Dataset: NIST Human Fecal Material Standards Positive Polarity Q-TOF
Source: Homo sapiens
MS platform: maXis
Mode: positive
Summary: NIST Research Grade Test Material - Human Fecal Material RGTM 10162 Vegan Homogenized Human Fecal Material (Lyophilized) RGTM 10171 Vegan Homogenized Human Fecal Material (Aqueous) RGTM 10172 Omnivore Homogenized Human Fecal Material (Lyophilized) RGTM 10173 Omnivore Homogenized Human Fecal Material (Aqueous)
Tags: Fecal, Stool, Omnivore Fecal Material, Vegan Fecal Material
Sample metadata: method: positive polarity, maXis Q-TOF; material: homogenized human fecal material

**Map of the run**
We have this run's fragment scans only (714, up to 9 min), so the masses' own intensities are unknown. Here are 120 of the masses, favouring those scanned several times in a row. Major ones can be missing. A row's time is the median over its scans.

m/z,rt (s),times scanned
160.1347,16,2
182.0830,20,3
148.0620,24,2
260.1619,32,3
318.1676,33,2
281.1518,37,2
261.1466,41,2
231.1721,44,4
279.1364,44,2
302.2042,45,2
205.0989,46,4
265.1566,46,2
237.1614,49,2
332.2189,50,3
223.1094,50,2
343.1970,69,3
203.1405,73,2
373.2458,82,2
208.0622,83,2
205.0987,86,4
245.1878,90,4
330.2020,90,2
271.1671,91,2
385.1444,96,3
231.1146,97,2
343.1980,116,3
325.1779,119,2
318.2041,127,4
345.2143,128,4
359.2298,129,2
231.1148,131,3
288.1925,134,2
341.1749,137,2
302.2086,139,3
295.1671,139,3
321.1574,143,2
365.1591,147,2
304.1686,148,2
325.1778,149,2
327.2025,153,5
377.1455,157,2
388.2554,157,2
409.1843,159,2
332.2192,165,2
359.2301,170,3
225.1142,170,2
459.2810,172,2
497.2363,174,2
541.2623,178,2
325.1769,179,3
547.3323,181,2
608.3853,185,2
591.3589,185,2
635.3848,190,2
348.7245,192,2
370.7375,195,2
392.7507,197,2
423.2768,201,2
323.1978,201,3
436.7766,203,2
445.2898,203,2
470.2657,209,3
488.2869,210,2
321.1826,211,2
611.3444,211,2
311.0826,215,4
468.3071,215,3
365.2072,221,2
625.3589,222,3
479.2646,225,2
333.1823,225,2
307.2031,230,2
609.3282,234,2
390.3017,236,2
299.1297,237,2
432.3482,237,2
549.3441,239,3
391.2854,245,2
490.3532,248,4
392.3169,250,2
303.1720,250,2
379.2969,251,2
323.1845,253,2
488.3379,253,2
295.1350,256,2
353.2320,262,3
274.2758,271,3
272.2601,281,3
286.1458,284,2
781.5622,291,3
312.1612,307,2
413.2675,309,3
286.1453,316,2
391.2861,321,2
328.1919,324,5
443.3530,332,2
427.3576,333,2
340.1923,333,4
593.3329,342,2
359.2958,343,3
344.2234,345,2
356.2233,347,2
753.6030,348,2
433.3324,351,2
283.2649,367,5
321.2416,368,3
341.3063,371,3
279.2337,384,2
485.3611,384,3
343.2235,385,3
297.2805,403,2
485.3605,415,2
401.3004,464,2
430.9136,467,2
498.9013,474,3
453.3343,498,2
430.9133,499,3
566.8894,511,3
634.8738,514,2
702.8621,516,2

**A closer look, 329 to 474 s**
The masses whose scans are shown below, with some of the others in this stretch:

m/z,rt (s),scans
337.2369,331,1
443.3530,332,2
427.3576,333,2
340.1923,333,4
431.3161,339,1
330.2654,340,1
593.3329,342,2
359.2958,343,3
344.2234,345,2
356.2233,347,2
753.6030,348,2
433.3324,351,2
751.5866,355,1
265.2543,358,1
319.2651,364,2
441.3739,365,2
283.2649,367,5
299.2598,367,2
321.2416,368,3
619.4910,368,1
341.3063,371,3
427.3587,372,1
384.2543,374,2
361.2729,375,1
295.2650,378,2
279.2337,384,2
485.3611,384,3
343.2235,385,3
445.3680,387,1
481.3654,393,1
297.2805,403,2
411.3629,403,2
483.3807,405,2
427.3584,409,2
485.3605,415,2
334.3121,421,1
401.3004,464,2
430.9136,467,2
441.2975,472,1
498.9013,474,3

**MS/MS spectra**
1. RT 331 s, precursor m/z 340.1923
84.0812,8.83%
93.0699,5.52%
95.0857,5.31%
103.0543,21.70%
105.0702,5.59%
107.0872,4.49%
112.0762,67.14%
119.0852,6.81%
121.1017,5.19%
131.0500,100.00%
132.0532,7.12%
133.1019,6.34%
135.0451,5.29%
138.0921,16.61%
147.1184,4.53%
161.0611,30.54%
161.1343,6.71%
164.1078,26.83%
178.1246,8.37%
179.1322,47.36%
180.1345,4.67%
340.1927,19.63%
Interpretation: Composition C21H26NO3+; not identified further. Estimated probability 0.98. Likely class: Benzodioxoles.
Peak formulas, by exact mass: m/z 340.1927 precursor; m/z 178.1246 C11H16NO+ (C10H10O2 lost); m/z 164.1078 C10H14NO+ (C11H12O2 lost); m/z 161.1343 C12H17+ (C9H9NO3 lost); m/z 161.0611 C10H9O2+ (C11H17NO lost); m/z 147.1184 C11H15+ (C10H11NO3 lost); m/z 138.0921 C8H12NO+; m/z 135.0451 C8H7O2+; m/z 133.1019 C10H13+; m/z 131.0500 C9H7O+; m/z 121.1017 C9H13+; m/z 119.0852 C9H11+; m/z 112.0762 C6H10NO+; m/z 107.0872 C8H11+; m/z 105.0702 C8H9+; m/z 103.0543 C8H7+; m/z 95.0857 C7H11+; m/z 93.0699 C7H9+; m/z 84.0812 C5H10N+

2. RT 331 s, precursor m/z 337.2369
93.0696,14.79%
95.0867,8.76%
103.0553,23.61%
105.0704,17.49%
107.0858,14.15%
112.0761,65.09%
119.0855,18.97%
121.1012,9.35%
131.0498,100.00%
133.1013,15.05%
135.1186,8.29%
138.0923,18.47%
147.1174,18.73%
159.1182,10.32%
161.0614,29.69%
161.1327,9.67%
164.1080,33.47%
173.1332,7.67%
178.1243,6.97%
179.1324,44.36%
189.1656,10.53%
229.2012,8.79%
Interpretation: Composition C18H34NaO4+; not identified further. This ion alone may not settle the call.

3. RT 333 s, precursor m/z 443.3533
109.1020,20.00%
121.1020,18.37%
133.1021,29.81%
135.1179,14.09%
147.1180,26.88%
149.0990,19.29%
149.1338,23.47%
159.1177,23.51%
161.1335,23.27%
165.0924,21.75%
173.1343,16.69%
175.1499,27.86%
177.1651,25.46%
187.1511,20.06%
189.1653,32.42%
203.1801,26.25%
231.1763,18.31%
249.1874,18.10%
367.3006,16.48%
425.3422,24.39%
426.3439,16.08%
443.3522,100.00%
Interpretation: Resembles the [M+H]+ spectrum of Soyaspongenol C (CC1(C)C=CC2(C)CCC3(C)C(=CCC4C5(C)CCC(O)C(C)(CO)C5CCC43C)C2C1, m/z 441.3727); the precursor differs by +O -CH2. That gives C29H46O3 ([M+H]+). Treat the relationship as a lead only.
Peak formulas, by exact mass: m/z 443.3522 precursor; m/z 425.3422 C29H45O2+ (H2O lost); m/z 249.1874 C16H25O2+ (C13H22O lost); m/z 231.1763 C16H23O+; m/z 203.1801 C15H23+; m/z 189.1653 C14H21+; m/z 187.1511 C14H19+; m/z 177.1651 C13H21+; m/z 175.1499 C13H19+; m/z 173.1343 C13H17+; m/z 161.1335 C12H17+; m/z 159.1177 C12H15+; m/z 149.1338 C11H17+; m/z 147.1180 C11H15+; m/z 135.1179 C10H15+; m/z 133.1021 C10H13+; m/z 121.1020 C9H13+; m/z 109.1020 C8H13+

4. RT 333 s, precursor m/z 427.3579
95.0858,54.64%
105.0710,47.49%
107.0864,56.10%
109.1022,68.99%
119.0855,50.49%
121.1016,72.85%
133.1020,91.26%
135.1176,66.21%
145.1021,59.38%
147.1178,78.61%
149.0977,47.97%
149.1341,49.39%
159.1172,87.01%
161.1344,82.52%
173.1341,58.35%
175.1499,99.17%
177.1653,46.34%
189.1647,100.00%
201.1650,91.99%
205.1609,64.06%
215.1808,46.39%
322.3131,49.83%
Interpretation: Level 3: related to the [M+H]+ ion of 3-Hydroxy-11-ursen-28,13-olide, CC1CCC23CCC4(C)C5(C)CCC6C(C)(C)C(O)CCC6(C)C5C=CC4(OC2=O)C3C1C, with -CO (-27.9949 Da). Formula C29H46O2, [M+H]+. The link is tentative.
Peak formulas, by exact mass: m/z 215.1808 C16H23+; m/z 201.1650 C15H21+; m/z 189.1647 C14H21+; m/z 177.1653 C13H21+; m/z 175.1499 C13H19+; m/z 173.1341 C13H17+; m/z 161.1344 C12H17+; m/z 159.1172 C12H15+; m/z 149.1341 C11H17+; m/z 149.0977 C10H13O+; m/z 147.1178 C11H15+; m/z 145.1021 C11H13+; m/z 135.1176 C10H15+; m/z 133.1020 C10H13+; m/z 121.1016 C9H13+; m/z 119.0855 C9H11+; m/z 109.1022 C8H13+; m/z 107.0864 C8H11+; m/z 105.0710 C8H9+; m/z 95.0858 C7H11+

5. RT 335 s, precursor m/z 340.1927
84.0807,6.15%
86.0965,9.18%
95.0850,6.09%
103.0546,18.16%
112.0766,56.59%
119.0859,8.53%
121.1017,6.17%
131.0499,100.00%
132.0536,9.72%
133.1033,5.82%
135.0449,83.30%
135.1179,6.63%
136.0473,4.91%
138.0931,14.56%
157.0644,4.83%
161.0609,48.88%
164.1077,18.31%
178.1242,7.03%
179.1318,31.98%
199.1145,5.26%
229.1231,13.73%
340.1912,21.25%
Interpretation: Composition C21H26NO3+; not identified further. Estimated probability 0.97. Likely class: Benzodioxoles.
Peak formulas, by exact mass: m/z 340.1912 precursor; m/z 229.1231 C15H17O2+ (C6H9NO lost); m/z 199.1145 C14H15O+ (C7H11NO2 lost); m/z 178.1242 C11H16NO+ (C10H10O2 lost); m/z 164.1077 C10H14NO+ (C11H12O2 lost); m/z 161.0609 C10H9O2+ (C11H17NO lost); m/z 157.0644 C11H9O+ (C10H17NO2 lost); m/z 138.0931 C8H12NO+; m/z 135.1179 C10H15+; m/z 135.0449 C8H7O2+; m/z 133.1033 C10H13+; m/z 131.0499 C9H7O+; m/z 121.1017 C9H13+; m/z 119.0859 C9H11+; m/z 112.0766 C6H10NO+; m/z 103.0546 C8H7+; m/z 95.0850 C7H11+; m/z 86.0965 C5H12N+; m/z 84.0807 C5H10N+

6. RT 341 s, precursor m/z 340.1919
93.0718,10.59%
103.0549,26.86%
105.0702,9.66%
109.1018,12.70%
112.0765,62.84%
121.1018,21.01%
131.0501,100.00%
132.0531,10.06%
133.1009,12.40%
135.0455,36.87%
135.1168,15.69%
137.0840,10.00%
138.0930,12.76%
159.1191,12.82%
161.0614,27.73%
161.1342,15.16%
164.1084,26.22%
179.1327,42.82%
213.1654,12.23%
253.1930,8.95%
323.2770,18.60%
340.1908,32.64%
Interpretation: Composition C21H26NO3+; not identified further. Estimated probability 0.98. Likely class: Benzodioxoles.
Peak formulas, by exact mass: m/z 340.1908 precursor; m/z 213.1654 C16H21+ (C5H5NO3 lost); m/z 164.1084 C10H14NO+ (C11H12O2 lost); m/z 161.1342 C12H17+ (C9H9NO3 lost); m/z 161.0614 C10H9O2+ (C11H17NO lost); m/z 159.1191 C12H15+ (C9H11NO3 lost); m/z 138.0930 C8H12NO+; m/z 135.1168 C10H15+; m/z 135.0455 C8H7O2+; m/z 133.1009 C10H13+; m/z 131.0501 C9H7O+; m/z 121.1018 C9H13+; m/z 112.0765 C6H10NO+; m/z 109.1018 C8H13+; m/z 105.0702 C8H9+; m/z 103.0549 C8H7+; m/z 93.0718 C7H9+

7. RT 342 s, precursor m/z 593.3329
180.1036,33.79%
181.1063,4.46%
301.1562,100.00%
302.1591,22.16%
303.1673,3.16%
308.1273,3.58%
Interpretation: Composition C33H45N4O6+; not identified further. Estimated probability 1.00. Likely class: Tetrapyrroles and derivatives.
Peak formulas, by exact mass: m/z 180.1036 C10H14NO2+

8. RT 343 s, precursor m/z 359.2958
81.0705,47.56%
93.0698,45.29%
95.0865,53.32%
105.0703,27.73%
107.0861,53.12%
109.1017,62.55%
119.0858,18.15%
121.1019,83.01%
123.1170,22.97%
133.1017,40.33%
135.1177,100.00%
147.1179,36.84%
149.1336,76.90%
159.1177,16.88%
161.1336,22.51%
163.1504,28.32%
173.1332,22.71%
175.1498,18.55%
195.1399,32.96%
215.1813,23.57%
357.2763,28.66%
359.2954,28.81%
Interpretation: Lithocholic acid, C24H40O3, [M+H-H2O]+, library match (level 2). SMILES CC(CCC(=O)O)C1CCC2C3CCC4CC(O)CCC4(C)C3CCC12C. Belongs to Lipids and lipid-like molecules > Steroids and steroid derivatives.
Peak formulas, by exact mass: m/z 359.2954 precursor; m/z 195.1399 C12H19O2+ (C12H20 lost); m/z 175.1498 C13H19+ (C11H20O2 lost); m/z 173.1332 C13H17+ (C11H22O2 lost); m/z 163.1504 C12H19+ (C12H20O2 lost); m/z 161.1336 C12H17+ (C12H22O2 lost); m/z 159.1177 C12H15+; m/z 149.1336 C11H17+; m/z 147.1179 C11H15+; m/z 135.1177 C10H15+; m/z 133.1017 C10H13+; m/z 123.1170 C9H15+; m/z 121.1019 C9H13+; m/z 119.0858 C9H11+; m/z 109.1017 C8H13+; m/z 107.0861 C8H11+; m/z 105.0703 C8H9+; m/z 95.0865 C7H11+; m/z 93.0698 C7H9+; m/z 81.0705 C6H9+

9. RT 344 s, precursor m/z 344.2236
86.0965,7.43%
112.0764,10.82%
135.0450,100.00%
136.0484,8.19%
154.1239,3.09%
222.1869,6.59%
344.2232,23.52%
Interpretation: Neutral formula C21H29NO3 ([M+H]+); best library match Piperolein B, SMILES O=C(CCCCCCC=Cc1ccc2c(c1)OCO2)N1CCCCC1. (Benzodioxoles).
Peak formulas, by exact mass: m/z 344.2232 precursor; m/z 222.1869 C14H24NO+ from *C=CCCCCCCC(=O)N1CCCCC1; m/z 154.1239 C9H16NO+ from *CCCC(=O)N1CCCCC1; m/z 135.0450 C8H7O2+; m/z 112.0764 C6H10NO+ from *C(=O)N1CCCCC1; m/z 86.0965 C5H12N+ from *N1CCCCC1

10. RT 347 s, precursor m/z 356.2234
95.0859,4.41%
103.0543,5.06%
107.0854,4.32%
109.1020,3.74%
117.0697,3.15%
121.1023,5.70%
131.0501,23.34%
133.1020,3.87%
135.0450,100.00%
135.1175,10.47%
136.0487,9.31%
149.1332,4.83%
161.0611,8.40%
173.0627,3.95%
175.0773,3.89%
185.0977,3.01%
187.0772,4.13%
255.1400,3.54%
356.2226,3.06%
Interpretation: Composition C22H30NO3+; not identified further. Estimated probability 1.00. Likely class: Benzodioxoles.
Peak formulas, by exact mass: m/z 356.2226 precursor; m/z 187.0772 C12H11O2+ (C10H19NO lost); m/z 161.0611 C10H9O2+ (C12H21NO lost); m/z 149.1332 C11H17+; m/z 135.1175 C10H15+; m/z 135.0450 C8H7O2+; m/z 131.0501 C9H7O+; m/z 121.1023 C9H13+; m/z 107.0854 C8H11+; m/z 103.0543 C8H7+; m/z 95.0859 C7H11+

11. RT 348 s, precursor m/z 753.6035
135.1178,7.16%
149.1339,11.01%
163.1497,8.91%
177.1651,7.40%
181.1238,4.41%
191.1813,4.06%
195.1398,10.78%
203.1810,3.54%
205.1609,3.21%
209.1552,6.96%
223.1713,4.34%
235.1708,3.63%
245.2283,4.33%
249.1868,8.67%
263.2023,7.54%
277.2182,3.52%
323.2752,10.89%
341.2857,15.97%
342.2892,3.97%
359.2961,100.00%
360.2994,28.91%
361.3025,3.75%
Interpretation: Appears at about the same time as scan 8, and the two masses fit one molecule, C24H40O3, as [M+H-H2O]+ there and [2M+H]+ here. The ion is then C48H81O6+.
Peak formulas, by exact mass: m/z 359.2961 C24H39O2+; m/z 341.2857 C24H37O+; m/z 323.2752 C24H35+; m/z 263.2023 C17H27O2+; m/z 249.1868 C16H25O2+; m/z 245.2283 C18H29+; m/z 223.1713 C14H23O2+; m/z 209.1552 C13H21O2+; m/z 195.1398 C12H19O2+; m/z 191.1813 C14H23+; m/z 181.1238 C11H17O2+; m/z 177.1651 C13H21+; m/z 163.1497 C12H19+; m/z 149.1339 C11H17+; m/z 135.1178 C10H15+

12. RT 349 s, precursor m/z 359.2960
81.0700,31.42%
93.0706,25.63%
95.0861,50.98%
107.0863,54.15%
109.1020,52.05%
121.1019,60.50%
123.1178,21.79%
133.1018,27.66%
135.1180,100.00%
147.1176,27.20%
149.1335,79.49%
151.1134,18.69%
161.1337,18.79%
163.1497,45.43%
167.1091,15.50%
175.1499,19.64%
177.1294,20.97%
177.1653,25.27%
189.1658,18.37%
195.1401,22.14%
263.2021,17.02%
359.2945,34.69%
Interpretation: Composition C24H39O2+; not identified further. Estimated probability 1.00. Likely class: Steroids and steroid derivatives.
Peak formulas, by exact mass: m/z 359.2945 precursor; m/z 263.2021 C17H27O2+ (C7H12 lost); m/z 195.1401 C12H19O2+ (C12H20 lost); m/z 189.1658 C14H21+ (C10H18O2 lost); m/z 177.1653 C13H21+ (C11H18O2 lost); m/z 177.1294 C12H17O+ (C12H22O lost); m/z 175.1499 C13H19+ (C11H20O2 lost); m/z 167.1091 C10H15O2+ (C14H24 lost); m/z 163.1497 C12H19+ (C12H20O2 lost); m/z 161.1337 C12H17+ (C12H22O2 lost); m/z 151.1134 C10H15O+; m/z 149.1335 C11H17+; m/z 147.1176 C11H15+; m/z 135.1180 C10H15+; m/z 133.1018 C10H13+; m/z 123.1178 C9H15+; m/z 121.1019 C9H13+; m/z 109.1020 C8H13+; m/z 107.0863 C8H11+; m/z 95.0861 C7H11+; m/z 93.0706 C7H9+; m/z 81.0700 C6H9+

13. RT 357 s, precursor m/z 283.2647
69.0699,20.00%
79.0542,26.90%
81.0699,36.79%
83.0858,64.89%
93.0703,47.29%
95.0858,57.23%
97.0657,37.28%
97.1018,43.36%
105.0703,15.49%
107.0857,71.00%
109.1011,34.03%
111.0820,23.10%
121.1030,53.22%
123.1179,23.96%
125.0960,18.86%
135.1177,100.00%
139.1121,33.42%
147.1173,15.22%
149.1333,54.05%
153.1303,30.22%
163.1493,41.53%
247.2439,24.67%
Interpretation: Composition C18H35O2+; not identified further. Estimated probability 1.00. Likely class: Fatty Acyls.
Peak formulas, by exact mass: m/z 247.2439 C18H31+ (2 H2O lost); m/z 153.1303 C10H17O+ (C8H18O lost); m/z 149.1333 C11H17+; m/z 147.1173 C11H15+; m/z 139.1121 C9H15O+ (C9H20O lost); m/z 135.1177 C10H15+; m/z 125.0960 C8H13O+ (C10H22O lost); m/z 123.1179 C9H15+ (C9H20O2 lost); m/z 121.1030 C9H13+; m/z 111.0820 C7H11O+ (C11H24O lost); m/z 109.1011 C8H13+ (C10H22O2 lost); m/z 107.0857 C8H11+; m/z 105.0703 C8H9+; m/z 97.1018 C7H13+ (C11H22O2 lost); m/z 97.0657 C6H9O+ (C12H26O lost); m/z 95.0858 C7H11+ (C11H24O2 lost); m/z 93.0703 C7H9+; m/z 83.0858 C6H11+; m/z 81.0699 C6H9+; m/z 79.0542 C6H7+; m/z 69.0699 C5H9+

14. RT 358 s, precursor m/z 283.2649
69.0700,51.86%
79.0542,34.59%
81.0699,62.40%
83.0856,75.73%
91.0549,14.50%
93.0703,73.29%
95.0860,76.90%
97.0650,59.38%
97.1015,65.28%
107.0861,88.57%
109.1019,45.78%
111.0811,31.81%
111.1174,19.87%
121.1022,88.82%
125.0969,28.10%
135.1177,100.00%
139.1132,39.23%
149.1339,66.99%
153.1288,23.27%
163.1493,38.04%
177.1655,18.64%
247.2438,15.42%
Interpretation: Composition C18H35O2+; not identified further. Estimated probability 1.00. Likely class: Fatty Acyls.
Peak formulas, by exact mass: m/z 247.2438 C18H31+ (2 H2O lost); m/z 153.1288 C10H17O+ (C8H18O lost); m/z 149.1339 C11H17+; m/z 139.1132 C9H15O+ (C9H20O lost); m/z 135.1177 C10H15+; m/z 125.0969 C8H13O+ (C10H22O lost); m/z 121.1022 C9H13+; m/z 111.1174 C8H15+ (C10H20O2 lost); m/z 111.0811 C7H11O+ (C11H24O lost); m/z 109.1019 C8H13+ (C10H22O2 lost); m/z 107.0861 C8H11+; m/z 97.1015 C7H13+ (C11H22O2 lost); m/z 97.0650 C6H9O+ (C12H26O lost); m/z 95.0860 C7H11+ (C11H24O2 lost); m/z 93.0703 C7H9+; m/z 91.0549 C7H7+; m/z 83.0856 C6H11+; m/z 81.0699 C6H9+; m/z 79.0542 C6H7+; m/z 69.0700 C5H9+

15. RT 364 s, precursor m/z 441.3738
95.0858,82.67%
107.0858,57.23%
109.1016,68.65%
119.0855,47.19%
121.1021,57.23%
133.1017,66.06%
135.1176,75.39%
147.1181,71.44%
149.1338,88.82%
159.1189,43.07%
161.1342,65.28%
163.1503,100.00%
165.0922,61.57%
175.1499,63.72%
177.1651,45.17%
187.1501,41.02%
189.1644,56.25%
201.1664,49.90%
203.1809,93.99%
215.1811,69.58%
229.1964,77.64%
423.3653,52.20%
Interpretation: Composition C30H49O2+; not identified further. Estimated probability 1.00. Likely class: Prenol lipids.
Peak formulas, by exact mass: m/z 423.3653 C30H47O+ (H2O lost); m/z 229.1964 C17H25+; m/z 215.1811 C16H23+; m/z 203.1809 C15H23+; m/z 201.1664 C15H21+; m/z 189.1644 C14H21+; m/z 187.1501 C14H19+; m/z 177.1651 C13H21+; m/z 175.1499 C13H19+; m/z 165.0922 C10H13O2+; m/z 163.1503 C12H19+; m/z 161.1342 C12H17+; m/z 159.1189 C12H15+; m/z 149.1338 C11H17+; m/z 147.1181 C11H15+; m/z 135.1176 C10H15+; m/z 133.1017 C10H13+; m/z 121.1021 C9H13+; m/z 119.0855 C9H11+; m/z 109.1016 C8H13+; m/z 107.0858 C8H11+; m/z 95.0858 C7H11+

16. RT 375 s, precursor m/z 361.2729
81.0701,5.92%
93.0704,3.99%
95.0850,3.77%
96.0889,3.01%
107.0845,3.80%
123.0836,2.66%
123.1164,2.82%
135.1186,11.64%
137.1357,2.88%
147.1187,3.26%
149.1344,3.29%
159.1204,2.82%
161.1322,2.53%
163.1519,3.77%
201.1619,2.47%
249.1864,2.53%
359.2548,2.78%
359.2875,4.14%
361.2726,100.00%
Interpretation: Composition C21H38NaO3+; not identified further. This ion alone may not settle the call. Estimated probability 0.91.
Peak formulas, by exact mass: m/z 361.2726 precursor; m/z 149.1344 C11H17+; m/z 147.1187 C11H15+; m/z 135.1186 C10H15+; m/z 93.0704 C7H9+; m/z 81.0701 C6H9+

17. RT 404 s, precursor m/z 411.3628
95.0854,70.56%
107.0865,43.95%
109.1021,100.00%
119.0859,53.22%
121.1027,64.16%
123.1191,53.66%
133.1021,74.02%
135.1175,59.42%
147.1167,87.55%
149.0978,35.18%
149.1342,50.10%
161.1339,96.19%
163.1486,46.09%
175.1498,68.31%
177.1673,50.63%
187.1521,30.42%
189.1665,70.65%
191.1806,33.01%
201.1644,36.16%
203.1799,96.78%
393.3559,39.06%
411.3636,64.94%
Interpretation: Ion C29H47O+, likely [M+H]+ of C29H46O; structure open. Estimated probability 0.82.
Peak formulas, by exact mass: m/z 411.3636 precursor; m/z 393.3559 C29H45+ (H2O lost); m/z 203.1799 C15H23+; m/z 201.1644 C15H21+; m/z 191.1806 C14H23+; m/z 189.1665 C14H21+; m/z 175.1498 C13H19+; m/z 163.1486 C12H19+; m/z 161.1339 C12H17+; m/z 149.1342 C11H17+; m/z 149.0978 C10H13O+; m/z 147.1167 C11H15+; m/z 135.1175 C10H15+; m/z 133.1021 C10H13+; m/z 123.1191 C9H15+; m/z 121.1027 C9H13+; m/z 119.0859 C9H11+; m/z 109.1021 C8H13+; m/z 107.0865 C8H11+; m/z 95.0854 C7H11+
Possible structures for C29H46O [M+H]+ (probability): 0.29 CC1(C)CCC2CCC3(C)C(=CCC4C5(C)CCC(=O)C(C)(C)C5CCC43C)C2C1; 0.03 CC1CCC2(C)CCC3(C)C(=CCC4C5(C)CCC(=O)C(C)C5CCC43C)C2C1C; 0.68 other

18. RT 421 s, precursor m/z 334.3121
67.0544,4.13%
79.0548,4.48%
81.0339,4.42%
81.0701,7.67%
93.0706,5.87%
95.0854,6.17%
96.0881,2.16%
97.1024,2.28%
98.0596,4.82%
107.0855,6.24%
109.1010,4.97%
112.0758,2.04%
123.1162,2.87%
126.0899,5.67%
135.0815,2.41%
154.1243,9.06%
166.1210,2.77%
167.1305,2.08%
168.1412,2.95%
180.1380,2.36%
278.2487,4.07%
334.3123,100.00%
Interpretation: Composition C22H40NO+; not identified further. Estimated probability 1.00.
Peak formulas, by exact mass: m/z 334.3123 precursor; m/z 278.2487 C18H32NO+ (C4H8 lost); m/z 180.1380 C11H18NO+ (C11H22 lost); m/z 168.1412 C10H18NO+ (C12H22 lost); m/z 154.1243 C9H16NO+ (C13H24 lost); m/z 135.0815 C9H11O+ (C13H29N lost); m/z 123.1162 C9H15+; m/z 112.0758 C6H10NO+; m/z 109.1010 C8H13+; m/z 107.0855 C8H11+; m/z 98.0596 C5H8NO+; m/z 97.1024 C7H13+; m/z 95.0854 C7H11+; m/z 93.0706 C7H9+; m/z 81.0701 C6H9+; m/z 81.0339 C5H5O+; m/z 79.0548 C6H7+; m/z 67.0544 C5H7+

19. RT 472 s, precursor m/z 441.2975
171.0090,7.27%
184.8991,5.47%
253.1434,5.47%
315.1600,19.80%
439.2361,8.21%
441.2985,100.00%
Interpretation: Tentative composition C26H42NaO4+. Estimated probability 0.55. Likely class: Benzene and substituted derivatives.
Peak formulas, by exact mass: m/z 441.2985 precursor; m/z 315.1600 C17H24NaO4+ (C9H18 lost)
Possible structures for C26H42O4 [M+Na]+ (probability): 0.38 Diisononyl phthalate, CC(C)CCCCCCOC(=O)c1ccccc1C(=O)OCCCCCCC(C)C; 0.62 other

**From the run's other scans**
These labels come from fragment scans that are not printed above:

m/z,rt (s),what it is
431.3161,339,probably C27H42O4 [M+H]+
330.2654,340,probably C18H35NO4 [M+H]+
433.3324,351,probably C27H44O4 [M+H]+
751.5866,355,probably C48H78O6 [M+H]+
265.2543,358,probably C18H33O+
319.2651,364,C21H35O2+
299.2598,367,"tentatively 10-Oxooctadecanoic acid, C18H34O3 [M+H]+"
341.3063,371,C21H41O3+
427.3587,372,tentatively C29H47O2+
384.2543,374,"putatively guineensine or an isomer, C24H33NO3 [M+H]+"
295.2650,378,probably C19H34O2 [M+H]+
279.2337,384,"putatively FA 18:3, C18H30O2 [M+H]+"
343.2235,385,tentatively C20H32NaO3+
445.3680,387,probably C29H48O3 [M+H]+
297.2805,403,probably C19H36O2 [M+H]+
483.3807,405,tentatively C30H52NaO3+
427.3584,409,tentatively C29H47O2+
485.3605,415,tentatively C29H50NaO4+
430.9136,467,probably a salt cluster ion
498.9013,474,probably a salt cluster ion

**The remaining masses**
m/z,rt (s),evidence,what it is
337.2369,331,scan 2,probably C18H34NaO4+
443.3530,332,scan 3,probably C29H46O3 [M+H]+
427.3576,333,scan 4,probably C29H46O2 [M+H]+
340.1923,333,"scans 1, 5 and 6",C21H26NO3+
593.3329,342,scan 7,C33H45N4O6+
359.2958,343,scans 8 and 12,"putatively Lithocholic acid, C24H40O3 [M+H-H2O]+"
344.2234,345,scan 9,"putatively Piperolein B, C21H29NO3 [M+H]+"
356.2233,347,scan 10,C22H30NO3+
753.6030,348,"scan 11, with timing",probably [2M+H]+ of the molecule that gives 359.2958 (putatively Lithocholic acid)
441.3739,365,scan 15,C30H49O2+
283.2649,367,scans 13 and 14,C18H35O2+
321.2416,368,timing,probably [M+Na]+ of the molecule that gives 299.2598 (tentatively 10-Oxooctadecanoic acid)
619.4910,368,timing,probably [2M+Na]+ of the molecule that gives 299.2598 (tentatively 10-Oxooctadecanoic acid)
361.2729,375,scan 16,probably C21H38NaO3+
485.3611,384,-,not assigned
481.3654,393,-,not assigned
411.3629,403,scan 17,probably C29H46O [M+H]+
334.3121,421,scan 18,C22H40NO+
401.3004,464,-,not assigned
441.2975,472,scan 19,tentatively C26H42NaO4+

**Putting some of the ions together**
- At 343 s, 2 masses probably come from one molecule, putatively Lithocholic acid (C24H40O3): 359.2958 [M+H-H2O]+ and 753.6030 [2M+H]+.
- At 367 s, 3 masses probably come from one molecule, tentatively 10-Oxooctadecanoic acid (C18H34O3): 299.2598 [M+H]+, 321.2416 [M+Na]+ and 619.4910 [2M+Na]+.